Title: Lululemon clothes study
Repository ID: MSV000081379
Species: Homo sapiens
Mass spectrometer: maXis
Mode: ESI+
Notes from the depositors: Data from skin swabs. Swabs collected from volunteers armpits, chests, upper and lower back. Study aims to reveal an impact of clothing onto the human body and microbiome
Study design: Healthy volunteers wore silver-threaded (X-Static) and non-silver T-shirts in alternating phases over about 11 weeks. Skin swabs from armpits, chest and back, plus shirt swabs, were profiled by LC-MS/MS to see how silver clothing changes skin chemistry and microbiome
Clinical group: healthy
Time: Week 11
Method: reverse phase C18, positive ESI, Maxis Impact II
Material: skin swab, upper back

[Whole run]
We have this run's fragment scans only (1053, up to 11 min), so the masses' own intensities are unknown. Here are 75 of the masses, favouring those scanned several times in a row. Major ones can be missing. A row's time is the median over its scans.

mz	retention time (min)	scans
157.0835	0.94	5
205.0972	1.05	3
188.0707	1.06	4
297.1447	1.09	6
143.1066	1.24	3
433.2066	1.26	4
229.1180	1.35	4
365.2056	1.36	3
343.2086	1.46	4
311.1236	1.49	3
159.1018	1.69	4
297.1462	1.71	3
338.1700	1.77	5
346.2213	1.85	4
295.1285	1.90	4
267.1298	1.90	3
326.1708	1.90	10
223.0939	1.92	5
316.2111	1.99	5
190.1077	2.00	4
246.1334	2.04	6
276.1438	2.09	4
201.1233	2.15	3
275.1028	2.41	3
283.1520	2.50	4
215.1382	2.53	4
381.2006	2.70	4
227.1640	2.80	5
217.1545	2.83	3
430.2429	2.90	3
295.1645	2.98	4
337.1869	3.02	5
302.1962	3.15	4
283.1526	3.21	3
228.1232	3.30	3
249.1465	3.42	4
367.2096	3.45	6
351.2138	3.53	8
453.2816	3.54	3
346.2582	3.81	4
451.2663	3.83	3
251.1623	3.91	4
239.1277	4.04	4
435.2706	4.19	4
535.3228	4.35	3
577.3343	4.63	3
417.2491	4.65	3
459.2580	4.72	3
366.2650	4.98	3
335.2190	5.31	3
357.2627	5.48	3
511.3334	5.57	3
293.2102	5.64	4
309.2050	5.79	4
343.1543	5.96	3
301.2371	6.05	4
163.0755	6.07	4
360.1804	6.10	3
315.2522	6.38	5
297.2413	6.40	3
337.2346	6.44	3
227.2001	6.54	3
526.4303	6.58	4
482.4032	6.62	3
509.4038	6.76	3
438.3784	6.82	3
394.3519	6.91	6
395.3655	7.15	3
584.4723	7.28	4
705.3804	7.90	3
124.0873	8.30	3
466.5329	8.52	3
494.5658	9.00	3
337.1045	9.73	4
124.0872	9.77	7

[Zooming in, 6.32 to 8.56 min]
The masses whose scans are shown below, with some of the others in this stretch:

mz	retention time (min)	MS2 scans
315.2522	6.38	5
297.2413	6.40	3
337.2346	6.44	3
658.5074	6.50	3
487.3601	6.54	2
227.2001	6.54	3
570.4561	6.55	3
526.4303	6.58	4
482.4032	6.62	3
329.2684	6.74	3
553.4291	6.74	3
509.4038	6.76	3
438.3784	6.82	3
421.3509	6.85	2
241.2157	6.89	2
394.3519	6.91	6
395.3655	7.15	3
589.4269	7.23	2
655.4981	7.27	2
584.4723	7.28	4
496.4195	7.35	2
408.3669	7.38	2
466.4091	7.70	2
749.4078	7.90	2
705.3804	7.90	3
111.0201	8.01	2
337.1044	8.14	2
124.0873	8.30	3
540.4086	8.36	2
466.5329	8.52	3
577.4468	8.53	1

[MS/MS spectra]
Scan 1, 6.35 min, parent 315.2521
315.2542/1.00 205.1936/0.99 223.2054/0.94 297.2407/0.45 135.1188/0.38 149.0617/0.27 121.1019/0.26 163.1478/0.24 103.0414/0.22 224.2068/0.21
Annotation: Likely the lipid MG 15:1 (C18H34O4, [M+H]+).
Assigned peaks: 121.1019 = C9H13+; 163.1478 = C12H19+; 205.1936 = C15H25+; 223.2054 = C15H27O+ (loss of C3H8O3); 297.2407 = C18H33O3+ (loss of H2O); 315.2542 = C18H35O4+ precursor

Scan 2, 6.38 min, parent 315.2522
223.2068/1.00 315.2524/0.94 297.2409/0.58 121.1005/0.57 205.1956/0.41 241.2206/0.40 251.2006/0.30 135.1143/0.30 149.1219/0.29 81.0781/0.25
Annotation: Tentatively the lipid MG 15:1 (C18H34O4, [M+H]+).

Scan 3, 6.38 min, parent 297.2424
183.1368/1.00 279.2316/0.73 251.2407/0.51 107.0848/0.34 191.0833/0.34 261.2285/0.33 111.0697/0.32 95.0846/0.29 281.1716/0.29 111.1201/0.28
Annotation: Ion formula probably C18H33O3+. Much of the strong signal is not assigned to this ion.

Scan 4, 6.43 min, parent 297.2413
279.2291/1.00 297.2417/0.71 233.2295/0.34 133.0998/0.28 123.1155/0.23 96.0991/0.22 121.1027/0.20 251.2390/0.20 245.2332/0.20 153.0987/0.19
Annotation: Likely formula C18H32O3 ([M+H]+, ion C18H33O3+).

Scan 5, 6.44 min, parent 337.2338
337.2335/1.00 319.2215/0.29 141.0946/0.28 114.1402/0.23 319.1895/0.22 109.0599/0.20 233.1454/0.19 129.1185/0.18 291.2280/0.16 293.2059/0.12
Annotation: Elutes with scan 1, and the two masses fit one molecule, C18H34O4, as [M+H]+ there and [M+Na]+ here. That would make the ion C18H34NaO4+.

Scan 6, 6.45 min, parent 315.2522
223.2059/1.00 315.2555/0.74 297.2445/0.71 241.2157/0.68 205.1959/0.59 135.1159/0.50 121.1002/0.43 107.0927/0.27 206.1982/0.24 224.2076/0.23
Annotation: Likely formula C18H34O4 ([M+H]+, ion C18H35O4+). Likely class: Glycerolipids.
Assigned peaks: 121.1002 = C9H13+; 135.1159 = C10H15+; 205.1959 = C15H25+; 223.2059 = C15H27O+ (loss of C3H8O3); 241.2157 = C15H29O2+ (loss of C3H6O2); 297.2445 = C18H33O3+ (loss of H2O); 315.2555 = C18H35O4+ precursor

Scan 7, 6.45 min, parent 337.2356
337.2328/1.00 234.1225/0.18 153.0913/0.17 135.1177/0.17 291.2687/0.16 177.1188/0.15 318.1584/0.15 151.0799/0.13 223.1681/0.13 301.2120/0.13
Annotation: Appears at about the same time as scan 1, and the two masses fit one molecule, C18H34O4, as [M+H]+ there and [M+Na]+ here. The ion is then C18H34NaO4+.

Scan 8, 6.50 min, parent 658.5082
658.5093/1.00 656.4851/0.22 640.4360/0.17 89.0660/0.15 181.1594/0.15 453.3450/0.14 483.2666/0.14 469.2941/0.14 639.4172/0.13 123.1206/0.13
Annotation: Ion formula probably C33H72NO11+. A better scan would help confirm this.

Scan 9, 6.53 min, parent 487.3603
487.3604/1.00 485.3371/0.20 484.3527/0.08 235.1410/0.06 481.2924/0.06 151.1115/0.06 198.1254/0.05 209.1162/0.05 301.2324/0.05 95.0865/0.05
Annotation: Fragments with one fitting formula: 95.0865 C7H11+. No formula scored well. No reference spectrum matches.

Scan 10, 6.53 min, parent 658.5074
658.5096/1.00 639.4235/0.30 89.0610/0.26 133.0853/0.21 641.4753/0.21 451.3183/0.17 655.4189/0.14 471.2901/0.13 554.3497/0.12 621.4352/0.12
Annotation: Ion formula probably C33H72NO11+. A better scan would help confirm this.

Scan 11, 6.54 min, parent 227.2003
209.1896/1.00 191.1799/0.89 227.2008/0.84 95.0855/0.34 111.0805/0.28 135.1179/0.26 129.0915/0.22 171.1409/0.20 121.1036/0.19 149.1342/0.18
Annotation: [M+H]+ of C14H26O2; a weak lead is delta-Tetradecalactone, CCCCCCCCCC1CCCC(=O)O1 or something close to it.
Possible structures for C14H26O2 [M+H]+ (probability): delta-Tetradecalactone, CCCCCCCCCC1CCCC(=O)O1: 0.36; gamma-Tetradecalactone, CCCCCCCCCCC1CCC(=O)O1: 0.07; 8-heptyloxocan-2-one, CCCCCCCC1CCCCCC(=O)O1: 0.04; other: 0.53
Assigned peaks: 95.0855 = C7H11+ (loss of C7H16O2); 111.0805 = C7H11O+ (loss of C7H16O); 129.0915 = C7H13O2+ (loss of C7H14); 149.1342 = C11H17+; 191.1799 = C14H23+ (loss of 2 H2O); 209.1896 = C14H25O+ (loss of H2O); 227.2008 = C14H27O2+ precursor

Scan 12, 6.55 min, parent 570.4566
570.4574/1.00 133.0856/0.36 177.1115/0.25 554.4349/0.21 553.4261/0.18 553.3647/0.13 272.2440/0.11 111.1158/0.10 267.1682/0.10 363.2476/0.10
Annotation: Ion formula probably C29H64NO9+. A better scan would help confirm this.

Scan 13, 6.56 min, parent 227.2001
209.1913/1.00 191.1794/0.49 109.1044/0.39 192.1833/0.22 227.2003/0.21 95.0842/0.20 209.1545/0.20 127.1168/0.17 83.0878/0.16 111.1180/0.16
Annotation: Composition C14H27O2+; not identified further. Much of the strong signal is not assigned to this ion.

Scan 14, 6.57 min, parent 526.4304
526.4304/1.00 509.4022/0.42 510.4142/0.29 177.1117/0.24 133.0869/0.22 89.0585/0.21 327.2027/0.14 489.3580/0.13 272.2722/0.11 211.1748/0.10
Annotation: Ion formula probably C27H60NO8+. A better scan would help confirm this.

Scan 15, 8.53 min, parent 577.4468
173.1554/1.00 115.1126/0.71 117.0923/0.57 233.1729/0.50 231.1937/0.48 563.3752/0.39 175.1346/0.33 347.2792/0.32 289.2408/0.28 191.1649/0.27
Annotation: Candidate ion formulas, none certain: C35H61O6+, score 0.36. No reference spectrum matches.

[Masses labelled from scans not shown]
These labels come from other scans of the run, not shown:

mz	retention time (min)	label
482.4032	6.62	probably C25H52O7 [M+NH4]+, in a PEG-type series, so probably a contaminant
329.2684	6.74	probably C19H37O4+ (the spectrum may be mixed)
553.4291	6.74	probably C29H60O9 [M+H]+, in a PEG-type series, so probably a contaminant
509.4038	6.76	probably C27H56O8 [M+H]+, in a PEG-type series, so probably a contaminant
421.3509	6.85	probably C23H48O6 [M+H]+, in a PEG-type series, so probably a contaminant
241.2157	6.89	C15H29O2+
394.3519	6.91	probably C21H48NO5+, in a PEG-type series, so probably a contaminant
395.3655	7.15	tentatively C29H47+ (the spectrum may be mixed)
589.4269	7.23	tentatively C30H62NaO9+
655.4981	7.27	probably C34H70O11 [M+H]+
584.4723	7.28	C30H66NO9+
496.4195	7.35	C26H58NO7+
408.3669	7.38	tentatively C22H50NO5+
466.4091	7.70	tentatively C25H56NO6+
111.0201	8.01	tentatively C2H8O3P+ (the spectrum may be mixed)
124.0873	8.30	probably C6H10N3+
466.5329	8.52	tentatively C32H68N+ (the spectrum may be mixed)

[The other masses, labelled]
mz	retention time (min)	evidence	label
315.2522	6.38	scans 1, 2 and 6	likely MG 15:1, C18H34O4 [M+H]+
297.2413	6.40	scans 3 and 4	probably C18H32O3 [M+H]+
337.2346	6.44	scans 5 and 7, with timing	probably [M+Na]+ of the molecule that gives 315.2522 (likely MG 15:1)
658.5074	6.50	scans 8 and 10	tentatively C33H72NO11+, in a PEG-type series, so probably a contaminant
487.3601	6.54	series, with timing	probably [M+Na]+ of the molecule that gives 482.4032 (C25H52O7), in a PEG-type series, so probably a contaminant
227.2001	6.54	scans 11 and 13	tentatively delta-Tetradecalactone or an isomer, C14H26O2 [M+H]+
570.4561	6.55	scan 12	tentatively C29H64NO9+, in a PEG-type series, so probably a contaminant
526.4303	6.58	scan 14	tentatively C27H60NO8+, in a PEG-type series, so probably a contaminant
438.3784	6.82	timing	probably [M+NH4]+ of the molecule that gives 421.3509 (C23H48O6), in a PEG-type series, so probably a contaminant
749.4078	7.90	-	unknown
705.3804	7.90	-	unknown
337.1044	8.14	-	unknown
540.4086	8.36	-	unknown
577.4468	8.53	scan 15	unknown

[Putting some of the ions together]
- At 6.38 min, 2 masses probably come from one molecule, likely MG 15:1 (C18H34O4): 315.2522 [M+H]+ and 337.2346 [M+Na]+.
- At 6.62 min, 2 masses probably come from one molecule, C25H52O7, in a PEG-type series, so probably a contaminant: 482.4032 [M+NH4]+ and 487.3601 [M+Na]+.
- At 6.85 min, 2 masses probably come from one molecule, C23H48O6, in a PEG-type series, so probably a contaminant: 421.3509 [M+H]+ and 438.3784 [M+NH4]+.